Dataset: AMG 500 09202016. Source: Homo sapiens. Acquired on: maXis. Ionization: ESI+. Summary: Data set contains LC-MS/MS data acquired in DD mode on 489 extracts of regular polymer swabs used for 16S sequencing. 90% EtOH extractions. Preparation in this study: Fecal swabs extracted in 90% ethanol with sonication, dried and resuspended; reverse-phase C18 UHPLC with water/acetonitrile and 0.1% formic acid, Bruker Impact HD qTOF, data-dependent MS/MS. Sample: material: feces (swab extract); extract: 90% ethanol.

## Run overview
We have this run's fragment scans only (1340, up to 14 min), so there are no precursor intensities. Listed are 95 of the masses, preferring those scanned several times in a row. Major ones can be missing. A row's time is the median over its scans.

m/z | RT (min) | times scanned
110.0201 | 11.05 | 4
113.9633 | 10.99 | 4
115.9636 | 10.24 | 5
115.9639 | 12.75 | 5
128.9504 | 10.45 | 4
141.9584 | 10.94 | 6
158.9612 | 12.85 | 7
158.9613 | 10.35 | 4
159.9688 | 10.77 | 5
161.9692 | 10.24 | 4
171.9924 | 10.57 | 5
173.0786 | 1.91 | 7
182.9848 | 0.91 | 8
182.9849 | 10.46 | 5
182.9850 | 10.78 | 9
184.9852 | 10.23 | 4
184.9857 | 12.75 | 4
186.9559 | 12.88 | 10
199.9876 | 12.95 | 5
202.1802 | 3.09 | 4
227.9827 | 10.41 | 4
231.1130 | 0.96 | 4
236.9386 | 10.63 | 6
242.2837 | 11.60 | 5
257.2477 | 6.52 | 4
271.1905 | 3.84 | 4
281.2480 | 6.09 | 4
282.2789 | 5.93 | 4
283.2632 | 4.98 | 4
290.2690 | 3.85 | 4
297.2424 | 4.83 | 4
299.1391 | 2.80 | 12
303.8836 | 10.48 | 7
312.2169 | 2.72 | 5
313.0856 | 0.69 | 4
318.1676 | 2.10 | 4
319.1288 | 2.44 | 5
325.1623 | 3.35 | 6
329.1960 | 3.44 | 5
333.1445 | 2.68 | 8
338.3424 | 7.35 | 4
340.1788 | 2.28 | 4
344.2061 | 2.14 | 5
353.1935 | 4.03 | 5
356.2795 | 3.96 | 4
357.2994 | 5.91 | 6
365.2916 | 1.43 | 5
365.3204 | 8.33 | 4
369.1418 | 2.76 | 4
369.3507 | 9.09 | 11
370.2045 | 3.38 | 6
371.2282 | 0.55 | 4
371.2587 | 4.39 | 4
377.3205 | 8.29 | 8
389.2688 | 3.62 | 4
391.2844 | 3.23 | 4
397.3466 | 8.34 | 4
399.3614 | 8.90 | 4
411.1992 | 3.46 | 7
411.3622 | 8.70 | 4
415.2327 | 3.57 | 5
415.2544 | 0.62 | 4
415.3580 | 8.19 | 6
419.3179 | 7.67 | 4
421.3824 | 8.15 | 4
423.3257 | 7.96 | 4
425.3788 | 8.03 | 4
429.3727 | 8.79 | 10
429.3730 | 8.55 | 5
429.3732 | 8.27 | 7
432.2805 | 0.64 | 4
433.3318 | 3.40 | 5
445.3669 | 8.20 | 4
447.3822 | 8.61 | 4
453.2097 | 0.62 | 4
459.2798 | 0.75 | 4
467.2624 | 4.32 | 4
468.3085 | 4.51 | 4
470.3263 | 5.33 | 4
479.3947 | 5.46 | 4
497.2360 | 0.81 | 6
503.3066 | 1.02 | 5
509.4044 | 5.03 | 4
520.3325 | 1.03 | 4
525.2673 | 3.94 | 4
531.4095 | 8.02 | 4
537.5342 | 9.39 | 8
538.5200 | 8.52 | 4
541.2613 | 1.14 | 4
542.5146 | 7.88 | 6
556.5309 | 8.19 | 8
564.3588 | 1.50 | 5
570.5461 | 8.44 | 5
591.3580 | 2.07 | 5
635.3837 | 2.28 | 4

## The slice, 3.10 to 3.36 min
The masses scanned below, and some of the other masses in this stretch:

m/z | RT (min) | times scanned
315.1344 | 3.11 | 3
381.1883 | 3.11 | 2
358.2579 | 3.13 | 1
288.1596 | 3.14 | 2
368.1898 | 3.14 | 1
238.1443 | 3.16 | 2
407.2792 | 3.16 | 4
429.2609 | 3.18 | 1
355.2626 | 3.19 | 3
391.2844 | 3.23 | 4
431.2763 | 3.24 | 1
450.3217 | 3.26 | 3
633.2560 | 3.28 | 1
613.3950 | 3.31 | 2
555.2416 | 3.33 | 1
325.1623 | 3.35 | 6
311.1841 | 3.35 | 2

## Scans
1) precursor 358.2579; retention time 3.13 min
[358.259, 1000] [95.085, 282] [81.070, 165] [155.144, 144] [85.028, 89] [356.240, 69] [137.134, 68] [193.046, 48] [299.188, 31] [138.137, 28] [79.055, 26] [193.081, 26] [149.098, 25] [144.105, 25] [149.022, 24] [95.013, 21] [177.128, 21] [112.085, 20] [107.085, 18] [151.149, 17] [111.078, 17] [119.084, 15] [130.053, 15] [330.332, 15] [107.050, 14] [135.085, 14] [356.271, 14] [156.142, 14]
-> Best ion formula, uncertain: C19H36NO5+. (p = 0.57).
Peak formulas, by exact mass:
  79.055 = C6H7+
  81.070 = C6H9+
  85.028 = C4H5O2+
  95.013 = C5H3O2+
  95.085 = C7H11+
  107.085 = C8H11+
  358.259 = C19H36NO5+ (precursor)

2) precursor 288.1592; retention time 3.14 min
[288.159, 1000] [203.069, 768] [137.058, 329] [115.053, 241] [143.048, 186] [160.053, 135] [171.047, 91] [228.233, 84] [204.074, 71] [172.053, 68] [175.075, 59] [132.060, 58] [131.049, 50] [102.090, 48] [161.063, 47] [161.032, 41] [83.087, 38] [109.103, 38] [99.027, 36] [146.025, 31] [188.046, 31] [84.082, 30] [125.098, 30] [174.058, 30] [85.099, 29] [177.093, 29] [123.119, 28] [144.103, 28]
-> Composition C17H22NO3+; not identified further. A better scan would help confirm this. (p = 0.96).
Peak formulas, by exact mass:
  115.053 = C9H7+
  131.049 = C9H7O+
  143.048 = C10H7O+
  175.075 = C11H11O2+
  203.069 = C12H11O3+
  288.159 = C17H22NO3+ (precursor)

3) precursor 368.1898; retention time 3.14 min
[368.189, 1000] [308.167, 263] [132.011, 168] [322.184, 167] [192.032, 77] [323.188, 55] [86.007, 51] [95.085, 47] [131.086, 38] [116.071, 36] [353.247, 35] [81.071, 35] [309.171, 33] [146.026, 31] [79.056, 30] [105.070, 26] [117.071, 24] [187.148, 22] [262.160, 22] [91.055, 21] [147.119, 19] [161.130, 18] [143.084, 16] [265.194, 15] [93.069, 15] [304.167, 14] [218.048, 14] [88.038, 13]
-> C19H30NO4S+; most likely C19H29NO4S as [M+H]+. No structure assigned. (p = 0.87).
Peak formulas, by exact mass:
  81.071 = C6H9+
  88.038 = C3H6NO2+
  95.085 = C7H11+
  105.070 = C8H9+
  131.086 = C10H11+
  132.011 = C4H6NO2S+
  146.026 = C5H8NO2S+
  187.148 = C14H19+
  192.032 = C6H10NO4S+
  218.048 = C8H12NO4S+
  262.160 = C16H24NS+
  308.167 = C17H26NO2S+
  322.184 = C18H28NO2S+
  368.189 = C19H30NO4S+ (precursor)

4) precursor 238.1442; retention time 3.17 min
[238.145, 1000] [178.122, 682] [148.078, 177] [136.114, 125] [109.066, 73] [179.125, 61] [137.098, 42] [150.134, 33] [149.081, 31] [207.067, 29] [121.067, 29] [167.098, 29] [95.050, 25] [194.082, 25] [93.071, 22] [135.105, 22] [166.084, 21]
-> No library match. Tentative formulas, best first: C13H20NO3+ 0.09. Mass differences fit C2H4O2 to 178.122.

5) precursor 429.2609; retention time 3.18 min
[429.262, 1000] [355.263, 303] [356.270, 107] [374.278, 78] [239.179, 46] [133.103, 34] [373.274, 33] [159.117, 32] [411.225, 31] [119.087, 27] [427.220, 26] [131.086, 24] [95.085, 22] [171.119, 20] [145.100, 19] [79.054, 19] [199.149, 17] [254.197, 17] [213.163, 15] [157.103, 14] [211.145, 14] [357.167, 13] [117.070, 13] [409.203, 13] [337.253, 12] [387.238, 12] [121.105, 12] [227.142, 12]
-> Best ion formula, uncertain: C24H38NaO5+. A better scan would help confirm this. (p = 0.83).
Peak formulas, by exact mass:
  79.054 = C6H7+
  95.085 = C7H11+
  117.070 = C9H9+
  131.086 = C10H11+
  145.100 = C11H13+
  159.117 = C12H15+
  199.149 = C15H19+
  213.163 = C16H21+
  239.179 = C18H23+
  355.263 = C24H35O2+
  357.167 = C19H26NaO5+
  429.262 = C24H38NaO5+ (precursor)

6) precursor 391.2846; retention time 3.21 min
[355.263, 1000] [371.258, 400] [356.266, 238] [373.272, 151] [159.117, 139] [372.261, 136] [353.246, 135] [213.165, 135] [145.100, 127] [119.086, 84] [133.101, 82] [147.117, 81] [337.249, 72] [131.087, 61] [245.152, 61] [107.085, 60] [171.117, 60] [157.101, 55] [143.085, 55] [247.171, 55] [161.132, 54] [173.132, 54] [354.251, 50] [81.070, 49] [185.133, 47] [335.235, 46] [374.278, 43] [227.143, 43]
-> Composition C24H39O4+; not identified further. (p = 1.00). Class: Steroids and steroid derivatives.
Peak formulas, by exact mass:
  81.070 = C6H9+
  107.085 = C8H11+
  119.086 = C9H11+
  133.101 = C10H13+
  143.085 = C11H11+
  147.117 = C11H15+
  157.101 = C12H13+
  159.117 = C12H15+
  161.132 = C12H17+
  171.117 = C13H15+
  173.132 = C13H17+
  185.133 = C14H17+
  245.152 = C16H21O2+
  355.263 = C24H35O2+
  373.272 = C24H37O3+

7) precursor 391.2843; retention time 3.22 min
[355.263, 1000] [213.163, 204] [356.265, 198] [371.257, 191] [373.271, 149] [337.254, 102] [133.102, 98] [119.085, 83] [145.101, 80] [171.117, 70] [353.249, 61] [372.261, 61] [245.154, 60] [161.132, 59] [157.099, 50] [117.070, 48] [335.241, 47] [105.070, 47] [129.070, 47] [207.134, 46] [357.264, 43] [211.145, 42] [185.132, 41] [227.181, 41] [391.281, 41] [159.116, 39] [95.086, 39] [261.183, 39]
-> Composition C24H39O4+; not identified further. (p = 1.00). Class: Steroids and steroid derivatives.
Peak formulas, by exact mass:
  105.070 = C8H9+
  117.070 = C9H9+
  119.085 = C9H11+
  129.070 = C10H9+
  133.102 = C10H13+
  145.101 = C11H13+
  161.132 = C12H17+
  171.117 = C13H15+
  185.132 = C14H17+
  213.163 = C16H21+
  245.154 = C16H21O2+
  355.263 = C24H35O2+
  373.271 = C24H37O3+
  391.281 = C24H39O4+ (precursor)

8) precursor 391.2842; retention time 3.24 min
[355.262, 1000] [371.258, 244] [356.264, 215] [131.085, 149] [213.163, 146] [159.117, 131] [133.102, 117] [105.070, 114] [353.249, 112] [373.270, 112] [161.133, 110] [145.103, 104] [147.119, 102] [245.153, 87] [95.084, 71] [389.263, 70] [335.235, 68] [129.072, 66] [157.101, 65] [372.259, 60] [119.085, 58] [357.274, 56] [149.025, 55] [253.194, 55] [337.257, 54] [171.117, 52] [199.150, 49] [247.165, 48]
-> Composition C24H39O4+; not identified further. (p = 1.00).
Peak formulas, by exact mass:
  105.070 = C8H9+
  119.085 = C9H11+
  131.085 = C10H11+
  157.101 = C12H13+
  161.133 = C12H17+
  171.117 = C13H15+
  213.163 = C16H21+
  245.153 = C16H21O2+
  355.262 = C24H35O2+

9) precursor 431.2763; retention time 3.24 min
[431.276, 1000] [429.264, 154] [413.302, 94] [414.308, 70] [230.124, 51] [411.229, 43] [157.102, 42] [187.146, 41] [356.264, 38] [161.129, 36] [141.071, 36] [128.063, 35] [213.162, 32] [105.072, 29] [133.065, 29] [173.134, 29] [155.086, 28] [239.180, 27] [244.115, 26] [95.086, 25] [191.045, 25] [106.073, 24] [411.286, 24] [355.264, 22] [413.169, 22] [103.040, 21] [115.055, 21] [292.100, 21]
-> Best ion formula, uncertain: C24H40NaO5+.

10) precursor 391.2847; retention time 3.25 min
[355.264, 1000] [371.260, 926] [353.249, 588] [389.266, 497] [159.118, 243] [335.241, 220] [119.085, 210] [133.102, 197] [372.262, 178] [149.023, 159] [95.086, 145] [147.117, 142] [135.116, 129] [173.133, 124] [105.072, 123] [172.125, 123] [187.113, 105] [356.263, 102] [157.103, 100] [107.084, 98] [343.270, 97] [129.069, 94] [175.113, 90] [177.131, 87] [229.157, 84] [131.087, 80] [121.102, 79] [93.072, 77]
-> Composition C24H39O4+; not identified further.

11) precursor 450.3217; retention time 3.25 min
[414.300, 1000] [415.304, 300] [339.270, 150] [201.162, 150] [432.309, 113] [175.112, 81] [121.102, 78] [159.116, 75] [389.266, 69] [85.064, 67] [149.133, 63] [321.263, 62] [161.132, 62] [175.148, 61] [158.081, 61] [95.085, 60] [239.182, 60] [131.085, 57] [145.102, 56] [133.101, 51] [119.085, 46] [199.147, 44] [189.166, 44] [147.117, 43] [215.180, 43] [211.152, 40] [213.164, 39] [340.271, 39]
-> [M+H]+ of C26H43NO5. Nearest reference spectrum Glycoursodeoxycholic acid, CC(CCC(=O)NCC(=O)O)C1CCC2C3C(O)CC4CC(O)CCC4(C)C3CCC12C; the fit is partial, so an isomer is as likely. Alternative with the same formula: glycodeoxycholic acid (CC(CCC(=O)NCC(=O)O)C1CCC2C3CCC4CC(O)CCC4(C)C3CC(O)C12C).
Peak formulas, by exact mass:
  147.117 = C11H15+
  158.081 = C7H12NO3+
  161.132 = C12H17+
  175.148 = C13H19+
  199.147 = C15H19+
  213.164 = C16H21+
  215.180 = C16H23+
  321.263 = C17H37O5+
  414.300 = C26H40NO3+
  432.309 = C26H42NO4+

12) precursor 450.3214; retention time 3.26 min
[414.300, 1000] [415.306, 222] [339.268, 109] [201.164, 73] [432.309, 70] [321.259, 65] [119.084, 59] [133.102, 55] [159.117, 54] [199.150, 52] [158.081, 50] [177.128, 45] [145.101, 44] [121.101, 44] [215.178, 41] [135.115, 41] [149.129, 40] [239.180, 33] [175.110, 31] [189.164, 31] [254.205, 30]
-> [M+H]+ of C26H43NO5. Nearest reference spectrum Glycoursodeoxycholic acid, C12CCC(C(C)CCC(=O)NCC(=O)O)C1(C)CCC1C2C(O)CC2CC(O)CCC21C; the fit is partial, so an isomer is as likely. Could also be glycodeoxycholic acid (CC(CCC(=O)NCC(=O)O)C1CCC2C3CCC4CC(O)CCC4(C)C3CC(O)C12C).
Peak formulas, by exact mass:
  121.101 = C9H13+
  145.101 = C11H13+
  158.081 = C7H12NO3+
  159.117 = C12H15+
  189.164 = C14H21+
  201.164 = C15H21+
  215.178 = C16H23+
  321.259 = C24H33+
  339.268 = C24H35O+
  414.300 = C26H40NO3+
  432.309 = C26H42NO4+

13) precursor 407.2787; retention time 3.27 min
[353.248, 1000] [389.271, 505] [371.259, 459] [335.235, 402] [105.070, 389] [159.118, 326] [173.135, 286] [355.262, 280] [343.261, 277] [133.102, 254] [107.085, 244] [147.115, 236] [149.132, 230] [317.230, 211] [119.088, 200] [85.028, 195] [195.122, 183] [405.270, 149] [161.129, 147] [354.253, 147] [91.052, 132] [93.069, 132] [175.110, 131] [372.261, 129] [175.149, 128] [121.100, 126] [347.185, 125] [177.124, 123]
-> Composition C24H39O5+; not identified further. (p = 1.00).
Peak formulas, by exact mass:
  85.028 = C4H5O2+
  93.069 = C7H9+
  105.070 = C8H9+
  107.085 = C8H11+
  133.102 = C10H13+
  147.115 = C11H15+
  149.132 = C11H17+
  195.122 = C8H19O5+
  317.230 = C17H33O5+
  335.235 = C24H31O+
  343.261 = C23H35O2+
  353.248 = C24H33O2+

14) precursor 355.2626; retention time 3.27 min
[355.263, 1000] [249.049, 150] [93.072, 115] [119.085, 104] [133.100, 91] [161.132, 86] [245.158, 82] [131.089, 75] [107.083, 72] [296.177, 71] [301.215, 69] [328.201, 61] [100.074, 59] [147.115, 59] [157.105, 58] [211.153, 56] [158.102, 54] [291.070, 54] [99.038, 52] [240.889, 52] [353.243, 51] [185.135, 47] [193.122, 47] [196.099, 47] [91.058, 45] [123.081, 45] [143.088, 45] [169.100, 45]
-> Best ion formula, uncertain: C24H35O2+.

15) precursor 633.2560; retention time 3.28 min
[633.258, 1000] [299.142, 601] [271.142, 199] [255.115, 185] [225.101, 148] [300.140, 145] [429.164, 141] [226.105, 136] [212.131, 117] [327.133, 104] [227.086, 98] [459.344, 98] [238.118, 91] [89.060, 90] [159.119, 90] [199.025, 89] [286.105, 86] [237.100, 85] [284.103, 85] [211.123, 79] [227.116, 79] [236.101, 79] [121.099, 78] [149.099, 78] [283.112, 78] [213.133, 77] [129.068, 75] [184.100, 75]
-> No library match. Tentative formulas, best first: C36H38N2NaO7+ 0.31. Fragments with one fitting formula: 89.060 C4H9O2+.

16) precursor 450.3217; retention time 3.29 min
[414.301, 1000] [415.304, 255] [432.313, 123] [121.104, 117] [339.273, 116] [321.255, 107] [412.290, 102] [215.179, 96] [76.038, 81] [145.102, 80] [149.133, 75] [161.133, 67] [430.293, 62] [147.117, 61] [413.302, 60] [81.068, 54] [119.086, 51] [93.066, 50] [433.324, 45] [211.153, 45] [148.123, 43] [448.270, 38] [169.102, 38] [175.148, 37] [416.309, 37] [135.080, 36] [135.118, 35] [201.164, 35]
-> Likely glycodeoxycholic acid, CC(CCC(=O)NCC(=O)O)C1CCC2C3CCC4CC(O)CCC4(C)C3CC(O)C12C or a close isomer (C26H43NO5, [M+H]+). A better scan would help confirm this. (p = 0.82).
Peak formulas, by exact mass:
  76.038 = C2H6NO2+
  119.086 = C9H11+
  145.102 = C11H13+
  147.117 = C11H15+
  149.133 = C11H17+
  161.133 = C12H17+
  215.179 = C16H23+
  321.255 = C24H33+
  414.301 = C26H40NO3+
Candidates for C26H43NO5 [M+H]+, with the chance of each:
  0.32 glycodeoxycholic acid, CC(CCC(=O)NCC(=O)O)C1CCC2C3CCC4CC(O)CCC4(C)C3CC(O)C12C
  0.04 Glycohyodeoxycholic acid, CC(CCC(=O)NCC(=O)O)C1CCC2C3CC(O)C4CC(O)CCC4(C)C3CCC12C
  0.64 not listed

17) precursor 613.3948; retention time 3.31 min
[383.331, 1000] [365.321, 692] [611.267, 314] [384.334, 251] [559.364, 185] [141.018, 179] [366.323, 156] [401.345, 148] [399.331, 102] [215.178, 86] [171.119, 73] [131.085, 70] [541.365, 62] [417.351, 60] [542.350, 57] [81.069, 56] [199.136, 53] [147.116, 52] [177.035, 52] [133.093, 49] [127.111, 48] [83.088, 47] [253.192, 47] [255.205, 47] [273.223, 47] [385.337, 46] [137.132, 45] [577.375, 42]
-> Composition C33H57O10+; not identified further. A better scan would help confirm this.

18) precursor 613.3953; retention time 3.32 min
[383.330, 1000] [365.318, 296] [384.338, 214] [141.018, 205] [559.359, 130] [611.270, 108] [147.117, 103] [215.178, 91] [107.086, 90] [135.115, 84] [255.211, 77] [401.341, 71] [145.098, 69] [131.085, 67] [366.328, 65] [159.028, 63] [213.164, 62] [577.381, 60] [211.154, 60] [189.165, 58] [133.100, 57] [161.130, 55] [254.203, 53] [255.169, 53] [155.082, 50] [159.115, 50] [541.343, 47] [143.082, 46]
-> C33H57O10+; most likely C33H56O10 as [M+H]+. No structure assigned. (p = 0.89). Class: Steroids and steroid derivatives.
Peak formulas, by exact mass:
  107.086 = C8H11+
  131.085 = C10H11+
  133.100 = C10H13+
  141.018 = C6H5O4+
  147.117 = C11H15+
  159.028 = C6H7O5+
  255.211 = C19H27+
  383.330 = C27H43O+
  384.338 = C27H44O+•
  401.341 = C27H45O2+
  559.359 = C33H51O7+

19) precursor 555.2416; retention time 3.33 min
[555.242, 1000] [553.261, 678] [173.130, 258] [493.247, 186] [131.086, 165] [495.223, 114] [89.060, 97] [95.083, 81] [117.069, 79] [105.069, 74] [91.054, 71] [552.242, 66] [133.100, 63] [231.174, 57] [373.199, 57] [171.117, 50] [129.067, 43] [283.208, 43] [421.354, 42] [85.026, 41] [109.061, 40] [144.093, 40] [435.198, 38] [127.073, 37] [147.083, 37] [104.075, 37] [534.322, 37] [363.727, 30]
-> Best ion formula, uncertain: C25H40NaO12+. A better scan would help confirm this. (p = 0.73).
Peak formulas, by exact mass:
  85.026 = C2H6NaO2+
  89.060 = C4H9O2+
  91.054 = C7H7+
  105.069 = C8H9+
  117.069 = C9H9+
  127.073 = C5H12NaO2+
  131.086 = C10H11+
  171.117 = C13H15+
  231.174 = C16H23O+
  495.223 = C25H35O10+
  555.242 = C25H40NaO12+ (precursor)

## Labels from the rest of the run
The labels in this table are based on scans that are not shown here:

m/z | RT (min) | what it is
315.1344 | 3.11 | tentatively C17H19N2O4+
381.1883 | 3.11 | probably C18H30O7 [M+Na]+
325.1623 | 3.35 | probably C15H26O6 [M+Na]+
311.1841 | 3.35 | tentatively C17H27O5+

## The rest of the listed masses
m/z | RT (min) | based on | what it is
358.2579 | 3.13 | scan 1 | tentatively C19H36NO5+
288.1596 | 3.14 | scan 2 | probably C17H22NO3+
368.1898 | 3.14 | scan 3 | probably C19H29NO4S [M+H]+
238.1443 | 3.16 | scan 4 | not assigned
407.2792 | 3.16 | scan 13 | C24H39O5+
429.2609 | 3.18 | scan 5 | tentatively C24H38NaO5+
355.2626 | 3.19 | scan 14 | tentatively C24H35O2+
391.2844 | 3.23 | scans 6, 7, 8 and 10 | C24H39O4+
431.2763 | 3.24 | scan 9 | tentatively C24H40NaO5+
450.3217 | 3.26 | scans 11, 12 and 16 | likely glycodeoxycholic acid or an isomer, C26H43NO5 [M+H]+
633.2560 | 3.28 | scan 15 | not assigned
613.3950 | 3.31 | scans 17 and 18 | probably C33H56O10 [M+H]+
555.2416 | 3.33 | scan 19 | tentatively C25H40NaO12+